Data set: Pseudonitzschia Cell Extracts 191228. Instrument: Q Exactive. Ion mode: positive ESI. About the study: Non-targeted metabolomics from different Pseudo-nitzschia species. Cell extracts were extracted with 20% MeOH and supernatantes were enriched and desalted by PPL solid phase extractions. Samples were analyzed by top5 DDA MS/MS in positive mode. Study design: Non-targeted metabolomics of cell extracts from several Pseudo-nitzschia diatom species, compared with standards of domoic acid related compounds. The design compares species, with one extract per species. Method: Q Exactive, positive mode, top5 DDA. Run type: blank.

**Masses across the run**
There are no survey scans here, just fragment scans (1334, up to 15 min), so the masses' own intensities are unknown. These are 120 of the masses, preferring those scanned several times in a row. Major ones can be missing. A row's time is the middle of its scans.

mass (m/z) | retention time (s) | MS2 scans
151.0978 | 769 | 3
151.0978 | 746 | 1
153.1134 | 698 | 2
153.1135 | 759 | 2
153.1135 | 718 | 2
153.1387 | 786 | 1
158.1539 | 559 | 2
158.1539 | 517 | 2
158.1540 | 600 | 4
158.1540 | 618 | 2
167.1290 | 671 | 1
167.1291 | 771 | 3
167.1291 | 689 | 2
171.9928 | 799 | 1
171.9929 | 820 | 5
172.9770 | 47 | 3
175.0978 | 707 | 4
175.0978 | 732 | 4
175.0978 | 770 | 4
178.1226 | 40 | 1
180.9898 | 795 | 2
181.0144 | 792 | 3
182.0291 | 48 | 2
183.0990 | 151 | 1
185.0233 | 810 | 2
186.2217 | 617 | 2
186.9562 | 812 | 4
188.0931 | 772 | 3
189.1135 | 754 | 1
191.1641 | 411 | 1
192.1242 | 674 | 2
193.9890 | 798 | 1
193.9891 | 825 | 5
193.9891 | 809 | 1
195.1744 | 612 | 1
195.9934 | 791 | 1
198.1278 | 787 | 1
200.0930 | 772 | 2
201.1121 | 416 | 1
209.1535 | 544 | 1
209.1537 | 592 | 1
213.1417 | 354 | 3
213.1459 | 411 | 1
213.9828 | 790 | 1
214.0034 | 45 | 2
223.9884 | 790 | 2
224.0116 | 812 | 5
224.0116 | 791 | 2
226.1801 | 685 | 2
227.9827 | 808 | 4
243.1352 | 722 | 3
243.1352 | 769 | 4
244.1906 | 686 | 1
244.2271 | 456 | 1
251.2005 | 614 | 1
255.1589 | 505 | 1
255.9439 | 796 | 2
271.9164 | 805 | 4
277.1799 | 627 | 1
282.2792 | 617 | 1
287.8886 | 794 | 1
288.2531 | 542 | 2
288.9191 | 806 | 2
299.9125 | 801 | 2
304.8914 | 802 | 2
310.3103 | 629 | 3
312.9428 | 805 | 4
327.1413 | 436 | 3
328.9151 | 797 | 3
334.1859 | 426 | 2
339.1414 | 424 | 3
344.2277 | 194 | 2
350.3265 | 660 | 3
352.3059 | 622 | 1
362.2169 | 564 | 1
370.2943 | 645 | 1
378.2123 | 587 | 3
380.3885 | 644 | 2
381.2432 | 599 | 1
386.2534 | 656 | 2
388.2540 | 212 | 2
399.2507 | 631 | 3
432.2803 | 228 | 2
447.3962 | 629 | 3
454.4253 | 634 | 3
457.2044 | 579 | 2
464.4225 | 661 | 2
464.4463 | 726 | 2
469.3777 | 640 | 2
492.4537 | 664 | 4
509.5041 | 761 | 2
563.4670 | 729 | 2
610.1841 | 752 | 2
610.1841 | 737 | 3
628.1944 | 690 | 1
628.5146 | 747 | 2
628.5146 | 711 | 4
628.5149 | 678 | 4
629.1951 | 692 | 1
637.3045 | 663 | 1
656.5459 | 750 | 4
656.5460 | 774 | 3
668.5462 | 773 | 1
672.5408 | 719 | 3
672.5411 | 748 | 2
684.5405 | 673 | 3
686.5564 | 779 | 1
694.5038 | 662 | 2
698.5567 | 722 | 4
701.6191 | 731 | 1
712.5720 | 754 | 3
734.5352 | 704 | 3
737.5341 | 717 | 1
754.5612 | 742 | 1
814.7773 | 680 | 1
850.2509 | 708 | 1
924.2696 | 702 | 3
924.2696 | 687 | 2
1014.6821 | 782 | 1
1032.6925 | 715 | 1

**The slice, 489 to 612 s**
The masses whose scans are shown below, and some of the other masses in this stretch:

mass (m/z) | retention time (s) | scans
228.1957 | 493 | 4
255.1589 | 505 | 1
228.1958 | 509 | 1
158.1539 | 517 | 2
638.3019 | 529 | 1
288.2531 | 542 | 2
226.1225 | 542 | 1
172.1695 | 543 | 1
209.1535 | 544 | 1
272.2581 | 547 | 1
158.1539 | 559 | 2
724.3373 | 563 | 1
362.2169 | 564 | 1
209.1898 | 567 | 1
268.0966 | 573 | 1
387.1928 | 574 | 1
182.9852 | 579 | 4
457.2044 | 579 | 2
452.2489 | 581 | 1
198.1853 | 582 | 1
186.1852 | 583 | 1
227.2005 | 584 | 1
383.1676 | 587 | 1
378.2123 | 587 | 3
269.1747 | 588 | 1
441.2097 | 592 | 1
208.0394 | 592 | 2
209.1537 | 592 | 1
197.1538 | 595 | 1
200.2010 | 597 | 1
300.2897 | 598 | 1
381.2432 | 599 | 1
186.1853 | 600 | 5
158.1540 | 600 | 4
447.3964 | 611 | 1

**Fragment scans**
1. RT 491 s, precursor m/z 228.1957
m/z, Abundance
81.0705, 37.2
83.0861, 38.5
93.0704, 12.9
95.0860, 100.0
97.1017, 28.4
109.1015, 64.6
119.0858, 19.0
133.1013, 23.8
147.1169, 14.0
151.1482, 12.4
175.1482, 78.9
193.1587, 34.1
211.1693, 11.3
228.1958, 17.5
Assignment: Composition C13H26NO2+; not identified further. (p = 1.00). Class: Fatty Acyls.
Fragment ions:
  81.0705 = C6H9+
  83.0861 = C6H11+
  93.0704 = C7H9+
  95.0860 = C7H11+
  97.1017 = C7H13+
  109.1015 = C8H13+
  119.0858 = C9H11+
  133.1013 = C10H13+
  147.1169 = C11H15+
  151.1482 = C11H19+
  175.1482 = C13H19+
  193.1587 = C13H21O+
  211.1693 = C13H23O2+
  228.1958 = C13H26NO2+ precursor

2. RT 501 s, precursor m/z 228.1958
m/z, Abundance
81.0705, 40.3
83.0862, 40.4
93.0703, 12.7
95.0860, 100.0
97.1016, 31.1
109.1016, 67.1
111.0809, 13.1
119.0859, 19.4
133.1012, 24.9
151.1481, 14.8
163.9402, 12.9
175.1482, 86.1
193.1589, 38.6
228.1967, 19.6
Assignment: Composition C13H26NO2+; not identified further. (p = 1.00). Class: Fatty Acyls.
Fragment ions:
  81.0705 = C6H9+
  83.0862 = C6H11+
  93.0703 = C7H9+
  95.0860 = C7H11+
  97.1016 = C7H13+
  109.1016 = C8H13+
  111.0809 = C7H11O+
  119.0859 = C9H11+
  133.1012 = C10H13+
  151.1481 = C11H19+
  175.1482 = C13H19+
  193.1589 = C13H21O+
  228.1967 = C13H26NO2+ precursor

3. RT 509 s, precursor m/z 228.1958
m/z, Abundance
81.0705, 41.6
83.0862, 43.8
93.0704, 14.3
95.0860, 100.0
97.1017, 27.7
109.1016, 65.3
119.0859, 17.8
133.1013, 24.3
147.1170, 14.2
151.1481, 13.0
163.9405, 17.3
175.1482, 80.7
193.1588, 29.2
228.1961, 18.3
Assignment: Composition C13H26NO2+; not identified further. (p = 1.00). Class: Fatty Acyls.
Fragment ions:
  81.0705 = C6H9+
  83.0862 = C6H11+
  93.0704 = C7H9+
  95.0860 = C7H11+
  97.1017 = C7H13+
  109.1016 = C8H13+
  119.0859 = C9H11+
  133.1013 = C10H13+
  147.1170 = C11H15+
  151.1481 = C11H19+
  175.1482 = C13H19+
  193.1588 = C13H21O+
  228.1961 = C13H26NO2+ precursor

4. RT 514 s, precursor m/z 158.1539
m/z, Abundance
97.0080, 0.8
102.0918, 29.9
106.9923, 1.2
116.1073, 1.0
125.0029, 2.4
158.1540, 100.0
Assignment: Likely formula C9H19NO ([M+H]+, ion C9H20NO+). (p = 0.91).
Fragment ions:
  102.0918 = C5H12NO+
  158.1540 = C9H20NO+ precursor

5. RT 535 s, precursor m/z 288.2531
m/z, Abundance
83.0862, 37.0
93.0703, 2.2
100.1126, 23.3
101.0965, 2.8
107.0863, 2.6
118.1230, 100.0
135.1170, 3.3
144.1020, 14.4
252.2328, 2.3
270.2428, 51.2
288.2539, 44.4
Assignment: Likely formula C16H33NO3 ([M+H]+, ion C16H34NO3+). (p = 1.00). Class: Fatty Acyls.
Fragment ions:
  83.0862 = C6H11+
  100.1126 = C6H14N+
  118.1230 = C6H16NO+
  144.1020 = C7H14NO2+
  270.2428 = C16H32NO2+
  288.2539 = C16H34NO3+ precursor

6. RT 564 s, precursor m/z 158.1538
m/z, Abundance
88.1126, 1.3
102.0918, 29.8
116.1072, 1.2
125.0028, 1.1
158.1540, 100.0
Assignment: Likely formula C9H19NO ([M+H]+, ion C9H20NO+). (p = 0.91).
Fragment ions:
  88.1126 = C5H14N+
  102.0918 = C5H12NO+
  116.1072 = C6H14NO+
  158.1540 = C9H20NO+ precursor

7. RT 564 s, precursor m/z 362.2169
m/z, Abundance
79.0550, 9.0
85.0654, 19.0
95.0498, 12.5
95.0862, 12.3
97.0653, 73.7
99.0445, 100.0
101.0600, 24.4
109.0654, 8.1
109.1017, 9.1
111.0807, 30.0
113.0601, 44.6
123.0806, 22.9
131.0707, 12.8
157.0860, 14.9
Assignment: Likely formula C17H28O7 ([M+NH4]+, ion C17H32NO7+). (p = 0.82).
Fragment ions:
  79.0550 = C6H7+
  85.0654 = C5H9O+
  95.0498 = C6H7O+
  95.0862 = C7H11+
  97.0653 = C6H9O+
  99.0445 = C5H7O2+
  101.0600 = C5H9O2+
  109.0654 = C7H9O+
  109.1017 = C8H13+
  111.0807 = C7H11O+
  113.0601 = C6H9O2+
  123.0806 = C8H11O+
  131.0707 = C6H11O3+
  157.0860 = C8H13O3+

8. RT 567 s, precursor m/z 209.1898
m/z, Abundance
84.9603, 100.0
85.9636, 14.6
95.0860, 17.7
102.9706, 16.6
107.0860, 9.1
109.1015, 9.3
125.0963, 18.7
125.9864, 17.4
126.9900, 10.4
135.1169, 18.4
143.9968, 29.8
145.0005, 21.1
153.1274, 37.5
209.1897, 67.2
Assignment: Composition C14H25O+; not identified further.

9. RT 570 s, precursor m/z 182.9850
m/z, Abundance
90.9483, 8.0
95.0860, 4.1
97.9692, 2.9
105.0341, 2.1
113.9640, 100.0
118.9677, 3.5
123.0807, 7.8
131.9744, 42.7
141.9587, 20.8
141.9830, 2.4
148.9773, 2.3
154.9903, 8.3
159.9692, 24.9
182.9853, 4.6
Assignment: Likely inorganic or metal-containing ion. (p = 0.80)

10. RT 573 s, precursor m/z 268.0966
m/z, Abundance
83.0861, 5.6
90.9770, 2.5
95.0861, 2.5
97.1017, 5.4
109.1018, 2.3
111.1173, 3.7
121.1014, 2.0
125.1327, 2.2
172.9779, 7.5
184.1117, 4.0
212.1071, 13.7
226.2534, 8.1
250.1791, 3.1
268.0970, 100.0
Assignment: Ion formula probably C16H14NO3+. The call may need more than this one scan.

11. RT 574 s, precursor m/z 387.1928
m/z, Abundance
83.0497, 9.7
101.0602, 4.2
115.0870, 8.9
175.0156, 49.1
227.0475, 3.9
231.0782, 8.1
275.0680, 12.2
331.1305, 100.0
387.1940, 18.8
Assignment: Ion formula probably C21H27N2O5+. This scan alone may not settle the call. (p = 0.66).
Fragment ions:
  83.0497 = C5H7O+
  101.0602 = C5H9O2+
  115.0870 = C5H11N2O+
  275.0680 = C13H11N2O5+
  331.1305 = C17H19N2O5+
  387.1940 = C21H27N2O5+ precursor

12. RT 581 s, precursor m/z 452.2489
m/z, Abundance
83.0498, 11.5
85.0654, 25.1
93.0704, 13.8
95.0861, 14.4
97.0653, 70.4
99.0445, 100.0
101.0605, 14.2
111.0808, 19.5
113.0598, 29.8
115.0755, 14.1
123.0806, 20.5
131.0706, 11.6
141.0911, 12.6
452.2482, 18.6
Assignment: Likely formula C20H34O10 ([M+NH4]+, ion C20H38NO10+). (p = 0.75).
Fragment ions:
  83.0498 = C5H7O+
  85.0654 = C5H9O+
  93.0704 = C7H9+
  95.0861 = C7H11+
  97.0653 = C6H9O+
  99.0445 = C5H7O2+
  101.0605 = C5H9O2+
  111.0808 = C7H11O+
  113.0598 = C6H9O2+
  115.0755 = C6H11O2+
  123.0806 = C8H11O+
  131.0706 = C6H11O3+
  141.0911 = C8H13O2+
  452.2482 = C20H38NO10+ precursor

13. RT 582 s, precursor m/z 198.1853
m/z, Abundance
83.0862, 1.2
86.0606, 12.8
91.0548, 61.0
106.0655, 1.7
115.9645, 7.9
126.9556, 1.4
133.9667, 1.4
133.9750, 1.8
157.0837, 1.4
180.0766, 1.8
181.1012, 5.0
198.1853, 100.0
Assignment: Likely formula C12H23NO ([M+H]+, ion C12H24NO+). This scan alone may not settle the call. (p = 0.92).
Fragment ions:
  86.0606 = C4H8NO+
  91.0548 = C7H7+
  198.1853 = C12H24NO+ precursor

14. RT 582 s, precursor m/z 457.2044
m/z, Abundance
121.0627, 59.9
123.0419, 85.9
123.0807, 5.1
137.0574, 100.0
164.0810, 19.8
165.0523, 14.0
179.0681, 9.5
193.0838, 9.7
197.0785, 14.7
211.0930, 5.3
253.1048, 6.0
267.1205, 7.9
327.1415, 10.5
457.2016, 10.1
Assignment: Comes out with scan 12, and the two masses fit one molecule, C20H34O10, as [M+NH4]+ there and [M+Na]+ here. So this ion is probably C20H34NaO10+.
Fragment ions:
  121.0627 = C6H10NaO+
  123.0419 = C5H8NaO2+
  123.0807 = C8H11O+
  137.0574 = C6H10NaO2+
  165.0523 = C7H10NaO3+
  179.0681 = C8H12NaO3+
  193.0838 = C9H14NaO3+
  197.0785 = C8H14NaO4+
  253.1048 = C11H18NaO5+
  267.1205 = C12H20NaO5+
  327.1415 = C14H24NaO7+
  457.2016 = C20H34NaO10+ precursor

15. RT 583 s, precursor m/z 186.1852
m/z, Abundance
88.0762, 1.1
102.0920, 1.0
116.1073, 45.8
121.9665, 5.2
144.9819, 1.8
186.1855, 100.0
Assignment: Composition C11H24NO+; not identified further. (p = 1.00).
Fragment ions:
  116.1073 = C6H14NO+
  186.1855 = C11H24NO+ precursor

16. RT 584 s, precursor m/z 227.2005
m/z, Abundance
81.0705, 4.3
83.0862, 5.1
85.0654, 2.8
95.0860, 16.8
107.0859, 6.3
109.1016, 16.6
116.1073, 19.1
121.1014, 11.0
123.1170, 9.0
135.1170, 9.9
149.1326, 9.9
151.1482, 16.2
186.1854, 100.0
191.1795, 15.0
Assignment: Likely formula C14H26O2 ([M+H]+, ion C14H27O2+). Much of the strong signal is not assigned to this ion.

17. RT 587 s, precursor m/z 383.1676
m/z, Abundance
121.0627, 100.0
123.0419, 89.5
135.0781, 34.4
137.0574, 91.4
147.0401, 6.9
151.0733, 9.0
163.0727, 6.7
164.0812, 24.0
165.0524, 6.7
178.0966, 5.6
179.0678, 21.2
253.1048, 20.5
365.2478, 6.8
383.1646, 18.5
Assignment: Likely formula C17H28O8 ([M+Na]+, ion C17H28NaO8+). (p = 0.76).
Fragment ions:
  121.0627 = C6H10NaO+
  123.0419 = C5H8NaO2+
  135.0781 = C7H12NaO+
  137.0574 = C6H10NaO2+
  151.0733 = C7H12NaO2+
  163.0727 = C8H12NaO2+
  165.0524 = C7H10NaO3+
  179.0678 = C8H12NaO3+
  253.1048 = C11H18NaO5+
  383.1646 = C17H28NaO8+ precursor

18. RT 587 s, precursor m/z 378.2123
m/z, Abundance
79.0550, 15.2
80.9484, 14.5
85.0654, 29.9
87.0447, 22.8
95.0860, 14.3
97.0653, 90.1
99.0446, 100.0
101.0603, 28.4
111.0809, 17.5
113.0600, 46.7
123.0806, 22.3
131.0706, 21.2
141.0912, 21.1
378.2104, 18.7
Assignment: Elutes with scan 17, and the two masses fit one molecule, C17H28O8, as [M+Na]+ there and [M+NH4]+ here. That would make the ion C17H32NO8+.
Fragment ions:
  79.0550 = C6H7+
  85.0654 = C5H9O+
  87.0447 = C4H7O2+
  95.0860 = C7H11+
  97.0653 = C6H9O+
  99.0446 = C5H7O2+
  101.0603 = C5H9O2+
  111.0809 = C7H11O+
  113.0600 = C6H9O2+
  123.0806 = C8H11O+
  131.0706 = C6H11O3+
  141.0912 = C8H13O2+
  378.2104 = C17H32NO8+ precursor
Ranked candidates for C17H28O8 [M+NH4]+:
  C(OCC(COCC1CO1)(COCC1CO1)COCC1CO1)C1CO1 25%
  other 75%

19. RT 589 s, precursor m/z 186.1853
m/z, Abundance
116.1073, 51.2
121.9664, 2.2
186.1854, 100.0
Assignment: Likely formula C11H23NO ([M+H]+, ion C11H24NO+). (p = 0.98).
Fragment ions:
  116.1073 = C6H14NO+
  186.1854 = C11H24NO+ precursor
Ranked candidates for C11H23NO [M+H]+:
  4-methyl-N-(2-methylbutyl)pentanamide, CCC(C)CNC(=O)CCC(C)C 18%
  CCC(C)CNC(=O)C(C)C(C)C (in silico) 7%
  N-[(2S)-2-methylbutyl]hexanamide, CCCCCC(=O)NCC(C)CC 3%
  other 72%

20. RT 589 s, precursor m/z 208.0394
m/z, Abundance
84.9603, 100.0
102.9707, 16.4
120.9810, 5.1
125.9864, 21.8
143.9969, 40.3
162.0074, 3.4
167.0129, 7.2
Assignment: Probably not a sample metabolite as such: calcium adduct ion, CaC7H10N3O2+. (p = 0.80)

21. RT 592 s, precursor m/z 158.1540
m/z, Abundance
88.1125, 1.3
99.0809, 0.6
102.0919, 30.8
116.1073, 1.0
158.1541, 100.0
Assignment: Likely formula C9H19NO ([M+H]+, ion C9H20NO+). (p = 0.94).
Fragment ions:
  88.1125 = C5H14N+
  102.0919 = C5H12NO+
  158.1541 = C9H20NO+ precursor
Ranked candidates for C9H19NO [M+H]+:
  N-butylpentanamide, CCCCNC(=O)CCCC 26%
  other 74%

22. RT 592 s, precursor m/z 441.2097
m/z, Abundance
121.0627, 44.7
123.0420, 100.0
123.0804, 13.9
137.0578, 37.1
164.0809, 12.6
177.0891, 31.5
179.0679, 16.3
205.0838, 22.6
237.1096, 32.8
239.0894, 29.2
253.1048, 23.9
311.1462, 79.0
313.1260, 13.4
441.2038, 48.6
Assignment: Ion formula probably C20H34NaO9+. (p = 0.65).
Fragment ions:
  121.0627 = C6H10NaO+
  123.0420 = C5H8NaO2+
  123.0804 = C8H11O+
  137.0578 = C6H10NaO2+
  177.0891 = C9H14NaO2+
  179.0679 = C8H12NaO3+
  205.0838 = C10H14NaO3+
  237.1096 = C11H18NaO4+
  239.0894 = C10H16NaO5+
  253.1048 = C11H18NaO5+
  313.1260 = C13H22NaO7+

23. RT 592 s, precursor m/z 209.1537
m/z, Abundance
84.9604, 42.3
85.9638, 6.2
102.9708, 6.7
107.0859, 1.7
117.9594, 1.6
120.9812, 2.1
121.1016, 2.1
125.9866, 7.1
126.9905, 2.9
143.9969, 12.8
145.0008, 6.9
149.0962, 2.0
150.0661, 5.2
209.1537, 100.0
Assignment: Ion formula probably C13H21O2+. The call may need more than this one scan.

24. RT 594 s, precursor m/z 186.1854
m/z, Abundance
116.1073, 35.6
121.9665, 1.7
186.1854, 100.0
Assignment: Likely formula C11H23NO ([M+H]+, ion C11H24NO+). (p = 0.99).
Fragment ions:
  116.1073 = C6H14NO+
  186.1854 = C11H24NO+ precursor

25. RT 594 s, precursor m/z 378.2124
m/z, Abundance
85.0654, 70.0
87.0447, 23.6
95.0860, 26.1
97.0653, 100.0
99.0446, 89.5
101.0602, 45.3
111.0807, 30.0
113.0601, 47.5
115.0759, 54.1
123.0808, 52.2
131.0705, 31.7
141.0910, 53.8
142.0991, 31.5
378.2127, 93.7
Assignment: Elutes with scan 17, and the two masses fit one molecule, C17H28O8, as [M+Na]+ there and [M+NH4]+ here. The ion is then C17H32NO8+.
Fragment ions:
  85.0654 = C5H9O+
  87.0447 = C4H7O2+
  95.0860 = C7H11+
  97.0653 = C6H9O+
  99.0446 = C5H7O2+
  101.0602 = C5H9O2+
  111.0807 = C7H11O+
  113.0601 = C6H9O2+
  115.0759 = C6H11O2+
  123.0808 = C8H11O+
  131.0705 = C6H11O3+
  141.0910 = C8H13O2+
  378.2127 = C17H32NO8+ precursor
Ranked candidates for C17H28O8 [M+NH4]+:
  C(OCC(COCC1CO1)(COCC1CO1)COCC1CO1)C1CO1 22%
  other 78%

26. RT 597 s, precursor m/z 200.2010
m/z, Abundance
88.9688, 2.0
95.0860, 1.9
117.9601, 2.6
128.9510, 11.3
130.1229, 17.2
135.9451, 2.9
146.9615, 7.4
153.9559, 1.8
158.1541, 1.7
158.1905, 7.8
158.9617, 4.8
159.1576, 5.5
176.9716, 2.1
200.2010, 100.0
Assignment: Likely formula C12H25NO ([M+H]+, ion C12H26NO+).

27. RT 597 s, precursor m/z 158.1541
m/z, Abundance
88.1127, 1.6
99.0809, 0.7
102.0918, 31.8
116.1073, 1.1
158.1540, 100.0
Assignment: Likely formula C9H19NO ([M+H]+, ion C9H20NO+). (p = 0.93).
Fragment ions:
  88.1127 = C5H14N+
  102.0918 = C5H12NO+
  158.1540 = C9H20NO+ precursor

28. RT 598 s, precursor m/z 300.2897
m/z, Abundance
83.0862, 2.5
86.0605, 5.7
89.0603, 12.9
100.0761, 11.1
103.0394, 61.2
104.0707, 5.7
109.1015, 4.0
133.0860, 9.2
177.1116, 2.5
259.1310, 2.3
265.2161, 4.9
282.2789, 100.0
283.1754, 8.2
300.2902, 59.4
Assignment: Likely formula C18H37NO2 ([M+H]+, ion C18H38NO2+).

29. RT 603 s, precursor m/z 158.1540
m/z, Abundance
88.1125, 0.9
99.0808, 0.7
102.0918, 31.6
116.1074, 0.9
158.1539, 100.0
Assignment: Likely formula C9H19NO ([M+H]+, ion C9H20NO+). (p = 0.92).
Fragment ions:
  102.0918 = C5H12NO+
  158.1539 = C9H20NO+ precursor

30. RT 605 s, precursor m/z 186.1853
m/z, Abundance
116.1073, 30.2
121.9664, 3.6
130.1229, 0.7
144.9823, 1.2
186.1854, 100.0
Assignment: Likely formula C11H23NO ([M+H]+, ion C11H24NO+). (p = 0.98).
Fragment ions:
  116.1073 = C6H14NO+
  186.1854 = C11H24NO+ precursor
Ranked candidates for C11H23NO [M+H]+:
  4-methyl-N-(2-methylbutyl)pentanamide, CCC(C)CNC(=O)CCC(C)C 18%
  CCC(C)CNC(=O)C(C)C(C)C (in silico) 7%
  N-[(2S)-2-methylbutyl]hexanamide, CCCCCC(=O)NCC(C)CC 3%
  other 72%

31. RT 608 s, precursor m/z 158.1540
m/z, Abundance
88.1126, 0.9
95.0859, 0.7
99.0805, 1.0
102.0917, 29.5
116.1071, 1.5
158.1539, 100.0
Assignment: Composition C9H20NO+; not identified further. (p = 0.99).
Fragment ions:
  102.0917 = C5H12NO+
  116.1071 = C6H14NO+
  158.1539 = C9H20NO+ precursor

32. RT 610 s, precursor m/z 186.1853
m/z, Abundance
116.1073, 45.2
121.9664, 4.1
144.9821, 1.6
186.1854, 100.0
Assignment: Likely formula C11H23NO ([M+H]+, ion C11H24NO+). (p = 0.98).
Fragment ions:
  116.1073 = C6H14NO+
  186.1854 = C11H24NO+ precursor
Ranked candidates for C11H23NO [M+H]+:
  4-methyl-N-(2-methylbutyl)pentanamide, CCC(C)CNC(=O)CCC(C)C 18%
  CCC(C)CNC(=O)C(C)C(C)C (in silico) 7%
  N-[(2S)-2-methylbutyl]hexanamide, CCCCCC(=O)NCC(C)CC 3%
  other 72%

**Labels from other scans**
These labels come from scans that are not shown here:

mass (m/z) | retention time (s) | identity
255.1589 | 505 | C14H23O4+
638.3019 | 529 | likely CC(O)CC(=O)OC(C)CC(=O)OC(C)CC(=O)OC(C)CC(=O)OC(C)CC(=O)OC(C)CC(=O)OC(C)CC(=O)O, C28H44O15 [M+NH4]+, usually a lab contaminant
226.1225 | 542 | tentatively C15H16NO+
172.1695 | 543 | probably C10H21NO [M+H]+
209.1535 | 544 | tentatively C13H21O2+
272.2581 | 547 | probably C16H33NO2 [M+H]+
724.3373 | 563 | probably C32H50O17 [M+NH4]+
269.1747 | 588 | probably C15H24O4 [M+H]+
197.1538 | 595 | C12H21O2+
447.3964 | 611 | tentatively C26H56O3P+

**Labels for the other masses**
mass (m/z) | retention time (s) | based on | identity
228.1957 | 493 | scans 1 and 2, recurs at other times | C13H26NO2+ (perhaps background, or a peak's tail)
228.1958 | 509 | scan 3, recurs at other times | C13H26NO2+ (perhaps background, or a peak's tail)
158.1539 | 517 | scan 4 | probably C9H19NO [M+H]+
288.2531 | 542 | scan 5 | probably C16H33NO3 [M+H]+
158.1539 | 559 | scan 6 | probably C9H19NO [M+H]+
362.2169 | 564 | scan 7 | probably C17H28O7 [M+NH4]+
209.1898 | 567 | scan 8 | probably C14H25O+
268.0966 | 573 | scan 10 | tentatively C16H14NO3+
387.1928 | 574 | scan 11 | tentatively C21H27N2O5+
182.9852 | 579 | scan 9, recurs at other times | probably an inorganic or metal-containing ion (perhaps background, or a peak's tail)
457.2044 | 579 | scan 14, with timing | probably [M+Na]+ of the molecule that gives 452.2489 (C20H34O10)
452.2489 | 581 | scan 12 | probably C20H34O10 [M+NH4]+
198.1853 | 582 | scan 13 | probably C12H23NO [M+H]+
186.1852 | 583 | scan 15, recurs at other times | C11H24NO+ (perhaps background, or a peak's tail)
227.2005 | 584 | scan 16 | probably C14H26O2 [M+H]+ (the spectrum may be mixed)
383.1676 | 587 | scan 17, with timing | probably [M+Na]+ of the molecule that gives 378.2123 (C17H28O8)
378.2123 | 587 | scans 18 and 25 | probably C17H28O8 [M+NH4]+
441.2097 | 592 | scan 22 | tentatively C20H34NaO9+
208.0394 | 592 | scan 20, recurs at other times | probably a calcium adduct ion (perhaps background, or a peak's tail)
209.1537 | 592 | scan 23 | tentatively C13H21O2+
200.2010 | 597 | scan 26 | probably C12H25NO [M+H]+
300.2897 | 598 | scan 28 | probably C18H37NO2 [M+H]+
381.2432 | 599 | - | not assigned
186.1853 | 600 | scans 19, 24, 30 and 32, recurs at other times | probably C11H23NO [M+H]+ (perhaps background, or a peak's tail)
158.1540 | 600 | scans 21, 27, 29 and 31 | probably C9H19NO [M+H]+

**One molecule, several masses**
- At 581 s, 2 masses probably come from one molecule, C20H34O10: 452.2489 [M+NH4]+ and 457.2044 [M+Na]+.
- At 587 s, 2 masses probably come from one molecule, C17H28O8: 378.2123 [M+NH4]+ and 383.1676 [M+Na]+.